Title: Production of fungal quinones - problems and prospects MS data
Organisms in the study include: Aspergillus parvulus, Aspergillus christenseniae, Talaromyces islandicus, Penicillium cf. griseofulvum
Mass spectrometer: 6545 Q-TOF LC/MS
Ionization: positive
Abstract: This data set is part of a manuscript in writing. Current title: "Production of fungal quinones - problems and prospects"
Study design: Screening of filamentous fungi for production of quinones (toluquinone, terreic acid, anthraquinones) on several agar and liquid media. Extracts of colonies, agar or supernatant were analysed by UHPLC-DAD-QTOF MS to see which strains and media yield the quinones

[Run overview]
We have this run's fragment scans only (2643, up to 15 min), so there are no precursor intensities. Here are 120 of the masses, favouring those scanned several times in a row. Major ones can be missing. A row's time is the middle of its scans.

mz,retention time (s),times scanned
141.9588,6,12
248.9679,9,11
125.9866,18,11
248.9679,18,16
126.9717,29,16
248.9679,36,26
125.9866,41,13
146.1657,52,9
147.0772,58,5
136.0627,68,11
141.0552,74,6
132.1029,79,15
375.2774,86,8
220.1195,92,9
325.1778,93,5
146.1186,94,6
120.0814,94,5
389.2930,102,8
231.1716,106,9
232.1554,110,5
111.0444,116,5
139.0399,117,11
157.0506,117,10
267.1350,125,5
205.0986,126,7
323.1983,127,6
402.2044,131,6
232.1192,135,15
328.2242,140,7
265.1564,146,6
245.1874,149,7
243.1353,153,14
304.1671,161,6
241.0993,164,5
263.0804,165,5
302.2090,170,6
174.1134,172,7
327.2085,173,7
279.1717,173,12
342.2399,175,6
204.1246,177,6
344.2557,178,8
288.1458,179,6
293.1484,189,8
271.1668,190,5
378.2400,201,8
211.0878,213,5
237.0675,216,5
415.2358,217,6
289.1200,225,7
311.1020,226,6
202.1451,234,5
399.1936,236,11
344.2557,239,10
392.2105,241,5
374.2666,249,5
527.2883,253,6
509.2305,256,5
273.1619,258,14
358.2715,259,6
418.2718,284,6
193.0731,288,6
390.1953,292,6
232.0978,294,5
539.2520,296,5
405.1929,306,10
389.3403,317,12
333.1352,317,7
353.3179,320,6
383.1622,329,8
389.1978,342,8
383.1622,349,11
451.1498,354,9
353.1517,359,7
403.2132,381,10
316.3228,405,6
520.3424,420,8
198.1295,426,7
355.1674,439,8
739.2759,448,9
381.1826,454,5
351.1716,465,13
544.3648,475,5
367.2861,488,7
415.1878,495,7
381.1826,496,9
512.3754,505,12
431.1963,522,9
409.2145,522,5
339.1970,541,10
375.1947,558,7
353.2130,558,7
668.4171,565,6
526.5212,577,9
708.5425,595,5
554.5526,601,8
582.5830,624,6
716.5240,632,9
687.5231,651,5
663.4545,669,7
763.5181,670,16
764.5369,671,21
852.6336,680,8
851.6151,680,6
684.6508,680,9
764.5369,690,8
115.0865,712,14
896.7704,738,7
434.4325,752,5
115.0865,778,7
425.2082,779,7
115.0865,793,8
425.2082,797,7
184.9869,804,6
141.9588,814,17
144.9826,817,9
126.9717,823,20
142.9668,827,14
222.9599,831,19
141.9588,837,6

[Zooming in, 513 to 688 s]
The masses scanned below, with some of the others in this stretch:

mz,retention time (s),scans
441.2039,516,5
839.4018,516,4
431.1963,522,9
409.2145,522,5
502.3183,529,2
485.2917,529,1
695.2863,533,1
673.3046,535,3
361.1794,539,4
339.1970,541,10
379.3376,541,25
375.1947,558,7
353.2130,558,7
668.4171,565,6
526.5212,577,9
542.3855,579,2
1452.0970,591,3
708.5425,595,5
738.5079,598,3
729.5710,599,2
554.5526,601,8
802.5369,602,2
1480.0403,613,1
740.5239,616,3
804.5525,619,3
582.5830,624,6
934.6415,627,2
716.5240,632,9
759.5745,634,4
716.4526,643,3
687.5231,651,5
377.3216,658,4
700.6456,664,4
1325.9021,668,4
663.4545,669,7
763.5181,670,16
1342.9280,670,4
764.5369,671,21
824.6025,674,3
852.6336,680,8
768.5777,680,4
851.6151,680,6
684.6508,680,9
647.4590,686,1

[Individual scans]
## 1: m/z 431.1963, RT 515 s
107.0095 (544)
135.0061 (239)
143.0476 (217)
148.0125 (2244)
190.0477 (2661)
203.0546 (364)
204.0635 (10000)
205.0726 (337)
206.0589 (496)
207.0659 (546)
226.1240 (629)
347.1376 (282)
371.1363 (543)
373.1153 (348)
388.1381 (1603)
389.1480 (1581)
Likely formula C24H28N2O4 ([M+Na]+, ion C24H28N2NaO4+). Another ion of the same compound would help confirm this.
Annotated peaks: m/z 389.1480 C21H22N2NaO4+ (loss of C3H6) | m/z 388.1381 C21H21N2NaO4+• | m/z 371.1363 C21H20N2NaO3+ (loss of C3H8O) | m/z 207.0659 C11H11O4+ | m/z 206.0589 C14H8NO+ | m/z 190.0477 C8H9NNaO3+ | m/z 148.0125 C6H5NaO3+•

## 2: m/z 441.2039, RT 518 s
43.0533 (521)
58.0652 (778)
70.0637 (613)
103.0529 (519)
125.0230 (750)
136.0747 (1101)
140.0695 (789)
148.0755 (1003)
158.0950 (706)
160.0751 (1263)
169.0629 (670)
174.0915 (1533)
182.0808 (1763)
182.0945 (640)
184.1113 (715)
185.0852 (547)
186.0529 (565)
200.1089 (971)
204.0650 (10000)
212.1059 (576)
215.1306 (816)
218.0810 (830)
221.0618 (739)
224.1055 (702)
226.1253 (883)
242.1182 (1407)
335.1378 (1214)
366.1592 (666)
Likely formula C24H28N2O6 ([M+H]+, ion C24H29N2O6+). This scan alone may not settle the call.
Annotated peaks: m/z 335.1378 C20H19N2O3+ (loss of C4H10O3) | m/z 242.1182 C15H16NO2+ (loss of C9H13NO4) | m/z 224.1055 C15H14NO+ | m/z 218.0810 C12H12NO3+ | m/z 212.1059 C14H14NO+ | m/z 204.0650 C11H10NO3+ | m/z 184.1113 C13H14N+ | m/z 182.0945 C13H12N+ | m/z 182.0808 C9H12NO3+ | m/z 174.0915 C11H12NO+ | m/z 160.0751 C10H10NO+ | m/z 158.0950 C11H12N+ | m/z 148.0755 C9H10NO+ | m/z 140.0695 C7H10NO2+ | m/z 136.0747 C8H10NO+ | m/z 125.0230 C6H5O3+ | m/z 103.0529 C8H7+ | m/z 70.0637 C4H8N+ | m/z 58.0652 C3H8N+ | m/z 43.0533 C3H7+

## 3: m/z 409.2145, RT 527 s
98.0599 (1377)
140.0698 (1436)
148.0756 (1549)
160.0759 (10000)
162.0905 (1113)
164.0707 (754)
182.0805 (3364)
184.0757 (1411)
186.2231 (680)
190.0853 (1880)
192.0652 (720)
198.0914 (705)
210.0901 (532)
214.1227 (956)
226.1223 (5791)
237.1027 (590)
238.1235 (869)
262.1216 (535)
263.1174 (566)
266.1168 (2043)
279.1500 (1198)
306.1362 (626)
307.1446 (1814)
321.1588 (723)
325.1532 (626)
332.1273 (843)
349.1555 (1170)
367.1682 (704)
Appears at about the same time as scan 1, and the two masses fit one molecule, C24H28N2O4, as [M+Na]+ there and [M+H]+ here. That would make the ion C24H29N2O4+.
Annotated peaks: m/z 349.1555 C21H21N2O3+ (loss of C3H8O) | m/z 332.1273 C21H18NO3+ | m/z 325.1532 C19H21N2O3+ (loss of C5H8O) | m/z 321.1588 C20H21N2O2+ (loss of C4H8O2) | m/z 307.1446 C19H19N2O2+ (loss of C5H10O2) | m/z 279.1500 C18H19N2O+ (loss of C6H10O3) | m/z 266.1168 C17H16NO2+ (loss of C7H13NO2) | m/z 263.1174 C17H15N2O+ (loss of C7H14O3) | m/z 262.1216 C18H16NO+ (loss of C6H13NO3) | m/z 238.1235 C16H16NO+ (loss of C8H13NO3) | m/z 237.1027 C15H13N2O+ (loss of C9H16O3) | m/z 226.1223 C15H16NO+ (loss of C9H13NO3) | m/z 214.1227 C14H16NO+ (loss of C10H13NO3) | m/z 210.0901 C14H12NO+ (loss of C10H17NO3) | m/z 198.0914 C13H12NO+ | m/z 192.0652 C10H10NO3+ | m/z 190.0853 C11H12NO2+ | m/z 184.0757 C12H10NO+ | m/z 182.0805 C9H12NO3+ | m/z 164.0707 C9H10NO2+ | m/z 162.0905 C10H12NO+ | m/z 160.0759 C10H10NO+ | m/z 148.0756 C9H10NO+ | m/z 140.0698 C7H10NO2+ | m/z 98.0599 C5H8NO+

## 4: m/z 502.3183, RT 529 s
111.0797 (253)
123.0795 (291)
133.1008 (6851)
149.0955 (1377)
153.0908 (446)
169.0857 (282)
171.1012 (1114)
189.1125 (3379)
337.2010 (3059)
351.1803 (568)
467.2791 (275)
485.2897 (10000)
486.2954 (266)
Tentatively CCCc1ccc(C2OC(C(O)CO)C3OC(c4ccc(CCC)cc4)OC(CCC)C3O2)cc1 (C29H40O6, [M+NH4]+).
Annotated peaks: m/z 485.2897 C29H41O6+ (loss of NH3) | m/z 351.1803 C19H27O6+ (loss of C10H17N) | m/z 337.2010 C19H29O5+ (loss of C10H15NO) | m/z 189.1125 C9H17O4+ | m/z 171.1012 C9H15O3+ | m/z 153.0908 C9H13O2+ | m/z 149.0955 C10H13O+ | m/z 133.1008 C10H13+
Structure candidates for C29H40O6 [M+NH4]+, most likely first: CCCc1ccc(C2OC(C(O)CO)C3OC(c4ccc(CCC)cc4)OC(CCC)C3O2)cc1 0.61 | other 0.39

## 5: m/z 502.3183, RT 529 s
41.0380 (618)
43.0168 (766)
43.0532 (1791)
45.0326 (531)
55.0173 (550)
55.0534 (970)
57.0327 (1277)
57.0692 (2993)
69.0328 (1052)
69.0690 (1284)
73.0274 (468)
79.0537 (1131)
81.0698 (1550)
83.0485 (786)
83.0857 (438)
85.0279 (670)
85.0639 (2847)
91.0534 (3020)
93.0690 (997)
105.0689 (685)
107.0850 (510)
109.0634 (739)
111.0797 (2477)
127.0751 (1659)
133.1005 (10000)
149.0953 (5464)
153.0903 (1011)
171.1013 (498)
Tentatively CCCc1ccc(C2OC(C(O)CO)C3OC(c4ccc(CCC)cc4)OC(CCC)C3O2)cc1 (C29H40O6, [M+NH4]+).
Annotated peaks: m/z 171.1013 C9H15O3+ | m/z 153.0903 C9H13O2+ | m/z 149.0953 C10H13O+ | m/z 133.1005 C10H13+ | m/z 127.0751 C7H11O2+ | m/z 111.0797 C7H11O+ | m/z 109.0634 C7H9O+ | m/z 107.0850 C8H11+ | m/z 105.0689 C8H9+ | m/z 93.0690 C7H9+ | m/z 91.0534 C7H7+ | m/z 85.0639 C5H9O+ | m/z 85.0279 C4H5O2+ | m/z 83.0857 C6H11+ | m/z 83.0485 C5H7O+ | m/z 81.0698 C6H9+ | m/z 79.0537 C6H7+ | m/z 73.0274 C3H5O2+ | m/z 69.0690 C5H9+ | m/z 69.0328 C4H5O+ | m/z 57.0692 C4H9+ | m/z 57.0327 C3H5O+ | m/z 55.0534 C4H7+ | m/z 55.0173 C3H3O+ | m/z 45.0326 C2H5O+ | m/z 43.0532 C3H7+ | m/z 43.0168 C2H3O+ | m/z 41.0380 C3H5+
Structure candidates for C29H40O6 [M+NH4]+, most likely first: CCCc1ccc(C2OC(C(O)CO)C3OC(c4ccc(CCC)cc4)OC(CCC)C3O2)cc1 0.69 | other 0.31

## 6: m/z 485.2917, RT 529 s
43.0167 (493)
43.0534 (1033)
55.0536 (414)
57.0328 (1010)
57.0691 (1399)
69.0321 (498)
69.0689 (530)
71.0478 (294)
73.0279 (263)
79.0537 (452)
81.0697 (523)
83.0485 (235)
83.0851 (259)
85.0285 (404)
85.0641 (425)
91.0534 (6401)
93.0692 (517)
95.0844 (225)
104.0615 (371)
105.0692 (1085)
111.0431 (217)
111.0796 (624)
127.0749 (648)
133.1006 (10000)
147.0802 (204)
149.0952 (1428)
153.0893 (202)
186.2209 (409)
Comes out with scan 4, and together they fit one molecule, C29H40O6, as [M+NH4]+ there and [M+H]+ here. Likely CCCc1ccc(C2OC(C(O)CO)C3OC(c4ccc(CCC)cc4)OC(CCC)C3O2)cc1 or a close isomer (C29H40O6, [M+H]+).
Annotated peaks: m/z 149.0952 C10H13O+ | m/z 133.1006 C10H13+ | m/z 127.0749 C7H11O2+ | m/z 111.0796 C7H11O+ | m/z 105.0692 C8H9+ | m/z 93.0692 C7H9+ | m/z 91.0534 C7H7+ | m/z 85.0641 C5H9O+ | m/z 85.0285 C4H5O2+ | m/z 81.0697 C6H9+ | m/z 79.0537 C6H7+ | m/z 69.0689 C5H9+ | m/z 57.0691 C4H9+ | m/z 57.0328 C3H5O+ | m/z 55.0536 C4H7+ | m/z 43.0534 C3H7+ | m/z 43.0167 C2H3O+
Structure candidates for C29H40O6 [M+H]+, most likely first: CCCc1ccc(C2OC(C(O)CO)C3OC(c4ccc(CCC)cc4)OC(CCC)C3O2)cc1 0.48 | CCCCC1OC(c2ccc(CCC)cc2)OC2C(C(O)CO)OC(c3ccc(CC)cc3)OC12 (in silico) 0.03 | other 0.49

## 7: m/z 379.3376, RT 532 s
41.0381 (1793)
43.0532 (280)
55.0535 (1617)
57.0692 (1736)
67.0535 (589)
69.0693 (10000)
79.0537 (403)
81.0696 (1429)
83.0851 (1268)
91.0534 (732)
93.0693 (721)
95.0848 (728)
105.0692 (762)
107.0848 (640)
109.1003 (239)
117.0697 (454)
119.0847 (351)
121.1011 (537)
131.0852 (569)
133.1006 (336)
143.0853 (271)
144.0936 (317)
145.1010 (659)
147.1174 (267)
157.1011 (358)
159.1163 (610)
The ion is C28H43+. Likely class: Steroids and steroid derivatives. This scan alone may not settle the call.
Annotated peaks: m/z 159.1163 C12H15+ | m/z 145.1010 C11H13+ | m/z 131.0852 C10H11+ | m/z 121.1011 C9H13+ | m/z 117.0697 C9H9+ | m/z 107.0848 C8H11+ | m/z 105.0692 C8H9+ | m/z 95.0848 C7H11+ | m/z 93.0693 C7H9+ | m/z 91.0534 C7H7+ | m/z 83.0851 C6H11+ | m/z 81.0696 C6H9+ | m/z 79.0537 C6H7+ | m/z 69.0693 C5H9+ | m/z 67.0535 C5H7+ | m/z 57.0692 C4H9+ | m/z 55.0535 C4H7+ | m/z 41.0381 C3H5+
Structure candidates, most likely first: Ergosterol, CC(C)C(C)C=CC(C)C1CCC2C3=CC=C4CC(O)CCC4(C)C3CCC21C as [M+H-H2O]+ 0.23 | CC(C)C(C)C=CC(C)C1CCC2C3C(O)C=C4CC(O)CCC4(C)C3CCC12C as [M+H-2H2O]+ 0.07 | CC1=C(C=CC2=CCCC3(C)C2CCC3C(C)C=CC(C)C(C)C)CC(O)CC1 as [M+H-H2O]+ 0.04 | ergosta-7,22-diene-3beta,6beta-diol, CC(C)C(C)C=CC(C)C1CCC2C3=CC(O)C4CC(O)CCC4(C)C3CCC21C as [M+H-2H2O]+ 0.03 | other 0.63

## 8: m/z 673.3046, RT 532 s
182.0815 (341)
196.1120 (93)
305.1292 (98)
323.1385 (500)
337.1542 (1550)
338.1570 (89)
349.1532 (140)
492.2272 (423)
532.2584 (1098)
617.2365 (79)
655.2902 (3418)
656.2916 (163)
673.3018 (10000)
Losses from the precursor: H2O to 655.2902. Candidate ion formulas, none certain: C38H42N4NaO6+, score 0.13.

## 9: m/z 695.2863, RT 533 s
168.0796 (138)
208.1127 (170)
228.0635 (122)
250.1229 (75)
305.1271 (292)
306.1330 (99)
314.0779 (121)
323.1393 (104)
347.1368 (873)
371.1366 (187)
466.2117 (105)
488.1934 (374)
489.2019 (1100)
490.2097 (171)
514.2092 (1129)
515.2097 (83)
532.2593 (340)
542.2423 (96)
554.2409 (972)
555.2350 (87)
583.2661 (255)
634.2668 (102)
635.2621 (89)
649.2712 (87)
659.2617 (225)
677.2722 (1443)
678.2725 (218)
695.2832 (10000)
Losses from the precursor: H2O to 677.2722, 2 H2O to 659.2617. Candidate ion formulas, none certain: C36H43N2O12+, score 0.22.

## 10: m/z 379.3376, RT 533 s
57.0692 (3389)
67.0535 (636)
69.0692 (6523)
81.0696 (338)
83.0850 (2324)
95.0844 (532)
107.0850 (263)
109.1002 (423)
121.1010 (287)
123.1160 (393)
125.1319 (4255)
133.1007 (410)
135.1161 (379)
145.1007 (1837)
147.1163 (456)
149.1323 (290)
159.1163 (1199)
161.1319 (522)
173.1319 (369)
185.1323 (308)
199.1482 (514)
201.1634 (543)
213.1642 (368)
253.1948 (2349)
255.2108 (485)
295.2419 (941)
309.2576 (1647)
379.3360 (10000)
Likely Ergosterol, CC(C)C(C)C=CC(C)C1CCC2C3=CC=C4CC(O)CCC4(C)C3CCC21C (C28H44O, [M+H-H2O]+). Likely class: Steroids and steroid derivatives.
Annotated peaks: m/z 379.3360 precursor | m/z 309.2576 C23H33+ (loss of C5H10) | m/z 295.2419 C22H31+ (loss of C6H12) | m/z 255.2108 C19H27+ (loss of C9H16) | m/z 253.1948 C19H25+ (loss of C9H18) | m/z 213.1642 C16H21+ (loss of C12H22) | m/z 201.1634 C15H21+ (loss of C13H22) | m/z 199.1482 C15H19+ (loss of C13H24) | m/z 185.1323 C14H17+ (loss of C14H26) | m/z 173.1319 C13H17+ | m/z 161.1319 C12H17+ | m/z 159.1163 C12H15+ | m/z 149.1323 C11H17+ | m/z 147.1163 C11H15+ | m/z 145.1007 C11H13+ | m/z 135.1161 C10H15+ | m/z 133.1007 C10H13+ | m/z 125.1319 C9H17+ (piece *C(C)C=CC(C)C(C)C) | m/z 123.1160 C9H15+ | m/z 121.1010 C9H13+ | m/z 109.1002 C8H13+ | m/z 107.0850 C8H11+ | m/z 95.0844 C7H11+ | m/z 83.0850 C6H11+ | m/z 81.0696 C6H9+ | m/z 69.0692 C5H9+ | m/z 67.0535 C5H7+ | m/z 57.0692 C4H9+
Structure candidates for C28H44O [M+H-H2O]+, most likely first: Ergosterol, CC(C)C(C)C=CC(C)C1CCC2C3=CC=C4CC(O)CCC4(C)C3CCC21C 0.71 | other 0.29

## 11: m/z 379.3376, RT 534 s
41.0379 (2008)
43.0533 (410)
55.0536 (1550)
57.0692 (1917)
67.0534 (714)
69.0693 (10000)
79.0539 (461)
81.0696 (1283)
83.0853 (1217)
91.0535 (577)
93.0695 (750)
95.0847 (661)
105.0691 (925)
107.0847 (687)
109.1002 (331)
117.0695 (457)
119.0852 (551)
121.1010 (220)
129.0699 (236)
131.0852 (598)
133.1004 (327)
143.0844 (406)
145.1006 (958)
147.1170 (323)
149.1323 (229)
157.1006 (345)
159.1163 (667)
The ion is C28H43+. This scan alone may not settle the call.
Annotated peaks: m/z 159.1163 C12H15+ | m/z 145.1006 C11H13+ | m/z 143.0844 C11H11+ | m/z 131.0852 C10H11+ | m/z 119.0852 C9H11+ | m/z 117.0695 C9H9+ | m/z 107.0847 C8H11+ | m/z 105.0691 C8H9+ | m/z 95.0847 C7H11+ | m/z 93.0695 C7H9+ | m/z 91.0535 C7H7+ | m/z 83.0853 C6H11+ | m/z 81.0696 C6H9+ | m/z 79.0539 C6H7+ | m/z 69.0693 C5H9+ | m/z 67.0534 C5H7+ | m/z 57.0692 C4H9+ | m/z 55.0536 C4H7+ | m/z 43.0533 C3H7+ | m/z 41.0379 C3H5+
Structure candidates, most likely first: Ergosterol, CC(C)C(C)C=CC(C)C1CCC2C3=CC=C4CC(O)CCC4(C)C3CCC21C as [M+H-H2O]+ 0.23 | CC(C)C(C)C=CC(C)C1CCC2C3C(O)C=C4CC(O)CCC4(C)C3CCC12C as [M+H-2H2O]+ 0.07 | CC1=C(C=CC2=CCCC3(C)C2CCC3C(C)C=CC(C)C(C)C)CC(O)CC1 as [M+H-H2O]+ 0.04 | ergosta-7,22-diene-3beta,6beta-diol, CC(C)C(C)C=CC(C)C1CCC2C3=CC(O)C4CC(O)CCC4(C)C3CCC21C as [M+H-2H2O]+ 0.03 | other 0.63

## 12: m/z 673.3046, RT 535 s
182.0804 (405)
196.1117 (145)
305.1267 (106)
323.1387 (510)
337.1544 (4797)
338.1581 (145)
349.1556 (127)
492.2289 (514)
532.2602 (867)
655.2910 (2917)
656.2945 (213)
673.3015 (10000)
Possibly a dimer of the ion at 337.1544. Losses from the precursor: H2O to 655.2910. Candidate ion formulas, none certain: C27H49N2O17+, score 0.26.

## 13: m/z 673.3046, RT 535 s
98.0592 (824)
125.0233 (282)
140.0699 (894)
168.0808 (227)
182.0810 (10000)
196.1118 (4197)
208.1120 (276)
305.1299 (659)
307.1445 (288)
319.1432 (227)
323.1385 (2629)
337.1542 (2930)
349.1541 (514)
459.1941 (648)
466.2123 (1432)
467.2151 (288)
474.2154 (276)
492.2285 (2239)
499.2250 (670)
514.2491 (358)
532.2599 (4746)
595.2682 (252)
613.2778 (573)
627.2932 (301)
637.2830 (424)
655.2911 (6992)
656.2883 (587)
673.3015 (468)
Losses from the precursor: H2O to 655.2911. Candidate ion formulas, none certain: C27H49N2O17+, score 0.26.

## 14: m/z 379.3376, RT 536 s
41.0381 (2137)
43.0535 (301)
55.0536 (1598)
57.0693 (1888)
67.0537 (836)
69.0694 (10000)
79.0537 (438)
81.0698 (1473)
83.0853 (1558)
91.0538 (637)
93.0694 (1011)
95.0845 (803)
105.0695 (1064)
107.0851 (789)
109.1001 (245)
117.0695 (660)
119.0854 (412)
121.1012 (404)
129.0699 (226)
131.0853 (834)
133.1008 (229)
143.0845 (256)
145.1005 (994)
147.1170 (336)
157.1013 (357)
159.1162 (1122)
The ion is C28H43+. Likely class: Steroids and steroid derivatives. This scan alone may not settle the call.
Annotated peaks: m/z 159.1162 C12H15+ | m/z 145.1005 C11H13+ | m/z 131.0853 C10H11+ | m/z 121.1012 C9H13+ | m/z 119.0854 C9H11+ | m/z 117.0695 C9H9+ | m/z 107.0851 C8H11+ | m/z 105.0695 C8H9+ | m/z 95.0845 C7H11+ | m/z 93.0694 C7H9+ | m/z 91.0538 C7H7+ | m/z 83.0853 C6H11+ | m/z 81.0698 C6H9+ | m/z 79.0537 C6H7+ | m/z 69.0694 C5H9+ | m/z 67.0537 C5H7+ | m/z 57.0693 C4H9+ | m/z 55.0536 C4H7+ | m/z 41.0381 C3H5+
Structure candidates, most likely first: Ergosterol, CC(C)C(C)C=CC(C)C1CCC2C3=CC=C4CC(O)CCC4(C)C3CCC21C as [M+H-H2O]+ 0.23 | CC(C)C(C)C=CC(C)C1CCC2C3C(O)C=C4CC(O)CCC4(C)C3CCC12C as [M+H-2H2O]+ 0.07 | CC1=C(C=CC2=CCCC3(C)C2CCC3C(C)C=CC(C)C(C)C)CC(O)CC1 as [M+H-H2O]+ 0.04 | ergosta-7,22-diene-3beta,6beta-diol, CC(C)C(C)C=CC(C)C1CCC2C3=CC(O)C4CC(O)CCC4(C)C3CCC21C as [M+H-2H2O]+ 0.03 | other 0.63

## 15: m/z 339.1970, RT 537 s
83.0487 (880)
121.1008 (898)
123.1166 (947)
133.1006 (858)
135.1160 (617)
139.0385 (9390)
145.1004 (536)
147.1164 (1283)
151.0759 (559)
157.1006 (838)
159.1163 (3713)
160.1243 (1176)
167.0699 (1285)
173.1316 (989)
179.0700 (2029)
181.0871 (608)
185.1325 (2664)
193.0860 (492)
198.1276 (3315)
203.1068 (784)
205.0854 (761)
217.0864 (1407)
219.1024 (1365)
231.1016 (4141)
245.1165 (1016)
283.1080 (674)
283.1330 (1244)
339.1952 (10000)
The ion is C22H27O3+. This scan alone may not settle the call.
Annotated peaks: m/z 339.1952 precursor | m/z 283.1330 C18H19O3+ (loss of C4H8) | m/z 245.1165 C15H17O3+ (loss of C7H10) | m/z 231.1016 C14H15O3+ (loss of C8H12) | m/z 219.1024 C13H15O3+ (loss of C9H12) | m/z 217.0864 C13H13O3+ (loss of C9H14) | m/z 205.0854 C12H13O3+ (loss of C10H14) | m/z 203.1068 C13H15O2+ (loss of C9H12O) | m/z 193.0860 C11H13O3+ (loss of C11H14) | m/z 185.1325 C14H17+ (loss of C8H10O3) | m/z 179.0700 C10H11O3+ (loss of C12H16) | m/z 173.1316 C13H17+ (loss of C9H10O3) | m/z 167.0699 C9H11O3+ (loss of C13H16) | m/z 160.1243 C12H16+• | m/z 159.1163 C12H15+ (loss of C10H12O3) | m/z 157.1006 C12H13+ (loss of C10H14O3) | m/z 151.0759 C9H11O2+ (loss of C13H16O) | m/z 147.1164 C11H15+ (loss of C11H12O3) | m/z 145.1004 C11H13+ (loss of C11H14O3) | m/z 139.0385 C7H7O3+ | m/z 135.1160 C10H15+ | m/z 133.1006 C10H13+ | m/z 123.1166 C9H15+ | m/z 121.1008 C9H13+ | m/z 83.0487 C5H7O+

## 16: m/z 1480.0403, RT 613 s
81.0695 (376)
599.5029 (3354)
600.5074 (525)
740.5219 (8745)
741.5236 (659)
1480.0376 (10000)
The ion is C82H149N2O16P2+. Another ion of the same compound would help confirm this. Some main peaks are unassigned, so the spectrum may be mixed.

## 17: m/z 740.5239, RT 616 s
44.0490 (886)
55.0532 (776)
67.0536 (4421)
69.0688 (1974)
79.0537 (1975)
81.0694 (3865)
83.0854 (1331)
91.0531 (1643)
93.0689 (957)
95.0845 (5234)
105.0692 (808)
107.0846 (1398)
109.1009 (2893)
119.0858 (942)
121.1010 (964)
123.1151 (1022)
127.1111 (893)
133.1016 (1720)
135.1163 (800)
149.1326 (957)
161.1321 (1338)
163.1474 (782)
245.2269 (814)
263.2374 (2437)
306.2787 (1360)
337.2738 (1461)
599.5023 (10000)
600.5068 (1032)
Level 3: PE 36:4 | C41H74NO8P | [M+H]+. Only the total of carbons and double bonds is known.
Annotated peaks: m/z 599.5023 C39H67O4+ (loss of C2H8NO4P) | m/z 337.2738 C21H37O3+ | m/z 306.2787 C20H36NO+ | m/z 263.2374 C18H31O+ | m/z 245.2269 C18H29+ | m/z 163.1474 C12H19+ | m/z 161.1321 C12H17+ | m/z 149.1326 C11H17+ | m/z 135.1163 C10H15+ | m/z 133.1016 C10H13+ | m/z 127.1111 C8H15O+ | m/z 121.1010 C9H13+ | m/z 119.0858 C9H11+ | m/z 109.1009 C8H13+ | m/z 107.0846 C8H11+ | m/z 105.0692 C8H9+ | m/z 95.0845 C7H11+ | m/z 93.0689 C7H9+ | m/z 91.0531 C7H7+ | m/z 83.0854 C6H11+ | m/z 81.0694 C6H9+ | m/z 79.0537 C6H7+ | m/z 69.0688 C5H9+ | m/z 67.0536 C5H7+ | m/z 55.0532 C4H7+ | m/z 44.0490 C2H6N+

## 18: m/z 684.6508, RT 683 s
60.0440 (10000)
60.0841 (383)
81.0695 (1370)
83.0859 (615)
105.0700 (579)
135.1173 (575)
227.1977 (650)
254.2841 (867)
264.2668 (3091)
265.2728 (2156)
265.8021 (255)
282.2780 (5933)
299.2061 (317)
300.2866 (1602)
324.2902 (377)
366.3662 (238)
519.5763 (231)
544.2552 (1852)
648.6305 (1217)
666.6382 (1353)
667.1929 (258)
Likely formula C42H85NO5 ([M+H]+, ion C42H86NO5+).
Annotated peaks: m/z 666.6382 C42H84NO4+ (loss of H2O) | m/z 648.6305 C42H82NO3+ (loss of 2 H2O) | m/z 300.2866 C18H38NO2+ | m/z 282.2780 C18H36NO+ | m/z 264.2668 C18H34N+ | m/z 254.2841 C17H36N+ | m/z 135.1173 C10H15+ | m/z 105.0700 C8H9+ | m/z 83.0859 C6H11+ | m/z 81.0695 C6H9+ | m/z 60.0440 C2H6NO+

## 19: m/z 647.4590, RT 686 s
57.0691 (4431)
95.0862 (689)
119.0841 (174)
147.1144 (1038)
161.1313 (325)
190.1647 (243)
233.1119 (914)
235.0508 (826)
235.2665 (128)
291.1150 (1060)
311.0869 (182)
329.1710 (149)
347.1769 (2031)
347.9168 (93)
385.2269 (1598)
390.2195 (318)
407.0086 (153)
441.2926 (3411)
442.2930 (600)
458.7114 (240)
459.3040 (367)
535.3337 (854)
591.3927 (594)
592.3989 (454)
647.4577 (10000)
Tentatively Irgafos 168, CC(C)(C)c1ccc(OP(Oc2ccc(C(C)(C)C)cc2C(C)(C)C)Oc2ccc(C(C)(C)C)cc2C(C)(C)C)c(C(C)(C)C)c1 (C42H63O3P, [M+H]+). Likely class: Benzene and substituted derivatives.
Annotated peaks: m/z 647.4577 precursor | m/z 592.3989 C38H57O3P+• | m/z 591.3927 C38H56O3P+ (loss of C4H8) | m/z 535.3337 C34H48O3P+ (loss of C8H16) | m/z 459.3040 C28H44O3P+ (loss of C14H20) | m/z 235.0508 C12H12O3P+ | m/z 161.1313 C12H17+ | m/z 95.0862 C7H11+ | m/z 57.0691 C4H9+
Structure candidates for C42H63O3P [M+H]+, most likely first: Irgafos 168, CC(C)(C)c1ccc(OP(Oc2ccc(C(C)(C)C)cc2C(C)(C)C)Oc2ccc(C(C)(C)C)cc2C(C)(C)C)c(C(C)(C)C)c1 0.51 | other 0.49

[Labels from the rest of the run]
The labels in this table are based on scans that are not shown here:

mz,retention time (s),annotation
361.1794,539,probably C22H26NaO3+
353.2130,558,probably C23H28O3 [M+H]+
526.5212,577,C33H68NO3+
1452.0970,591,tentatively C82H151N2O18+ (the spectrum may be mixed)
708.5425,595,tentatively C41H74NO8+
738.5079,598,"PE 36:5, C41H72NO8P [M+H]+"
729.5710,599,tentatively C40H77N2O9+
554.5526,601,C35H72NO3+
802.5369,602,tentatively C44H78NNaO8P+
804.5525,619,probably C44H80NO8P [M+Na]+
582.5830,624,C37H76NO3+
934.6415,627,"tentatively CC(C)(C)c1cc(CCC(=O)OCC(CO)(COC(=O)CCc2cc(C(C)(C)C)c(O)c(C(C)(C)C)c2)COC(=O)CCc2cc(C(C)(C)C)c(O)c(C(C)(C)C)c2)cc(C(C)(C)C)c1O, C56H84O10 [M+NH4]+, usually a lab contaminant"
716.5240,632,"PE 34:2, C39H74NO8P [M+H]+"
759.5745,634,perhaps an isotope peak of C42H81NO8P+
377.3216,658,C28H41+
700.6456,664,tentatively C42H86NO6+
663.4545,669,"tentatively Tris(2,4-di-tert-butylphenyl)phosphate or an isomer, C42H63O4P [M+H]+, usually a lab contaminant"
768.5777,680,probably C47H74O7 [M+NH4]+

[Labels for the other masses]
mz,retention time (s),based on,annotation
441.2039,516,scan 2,probably C24H28N2O6 [M+H]+
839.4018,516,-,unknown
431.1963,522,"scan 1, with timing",probably [M+Na]+ of the molecule that gives 409.2145 (C24H28N2O4)
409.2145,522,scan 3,probably C24H28N2O4 [M+H]+
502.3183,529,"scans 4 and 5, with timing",probably [M+NH4]+ of the molecule that gives 485.2917 (C29H40O6)
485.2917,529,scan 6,"likely CCCc1ccc(C2OC(C(O)CO)C3OC(c4ccc(CCC)cc4)OC(CCC)C3O2)cc1 or an isomer, C29H40O6 [M+H]+"
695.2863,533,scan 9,unknown
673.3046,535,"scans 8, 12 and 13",unknown
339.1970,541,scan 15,probably C22H27O3+
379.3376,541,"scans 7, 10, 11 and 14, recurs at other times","likely Ergosterol, C28H44O [M+H-H2O]+ (perhaps background, or a peak's tail)"
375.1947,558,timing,probably [M+Na]+ of the molecule that gives 353.2130 (C23H28O3)
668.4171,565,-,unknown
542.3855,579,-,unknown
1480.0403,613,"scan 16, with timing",probably [2M+H]+ of the molecule that gives 740.5239 (PE 36:4)
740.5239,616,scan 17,"PE 36:4, C41H74NO8P [M+H]+"
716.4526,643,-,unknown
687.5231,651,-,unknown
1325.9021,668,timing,"probably [2M+H]+ of the molecule that gives 663.4545 (tentatively Tris(2,4-di-tert-butylphenyl)phosphate or an isomer), usually a lab contaminant"
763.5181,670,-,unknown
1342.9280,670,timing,"probably [2M+NH4]+ of the molecule that gives 663.4545 (tentatively Tris(2,4-di-tert-butylphenyl)phosphate or an isomer), usually a lab contaminant"
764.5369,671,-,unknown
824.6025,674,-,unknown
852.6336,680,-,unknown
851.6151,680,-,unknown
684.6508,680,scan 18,probably C42H85NO5 [M+H]+
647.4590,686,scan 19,"tentatively Irgafos 168, C42H63O3P [M+H]+, usually a lab contaminant"

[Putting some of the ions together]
- At 522 s, 2 masses probably come from one molecule, C24H28N2O4: 409.2145 [M+H]+ and 431.1963 [M+Na]+.
- At 529 s, 2 masses probably come from one molecule, likely CCCc1ccc(C2OC(C(O)CO)C3OC(c4ccc(CCC)cc4)OC(CCC)C3O2)cc1 or an isomer (C29H40O6): 485.2917 [M+H]+ and 502.3183 [M+NH4]+.
- At 558 s, 2 masses probably come from one molecule, C23H28O3: 353.2130 [M+H]+ and 375.1947 [M+Na]+.
- At 616 s, 2 masses probably come from one molecule, PE 36:4 (C41H74NO8P): 740.5239 [M+H]+ and 1480.0403 [2M+H]+.
- At 669 s, 3 masses probably come from one molecule, tentatively Tris(2,4-di-tert-butylphenyl)phosphate or an isomer (C42H63O4P), usually a lab contaminant: 663.4545 [M+H]+, 1325.9021 [2M+H]+ and 1342.9280 [2M+NH4]+.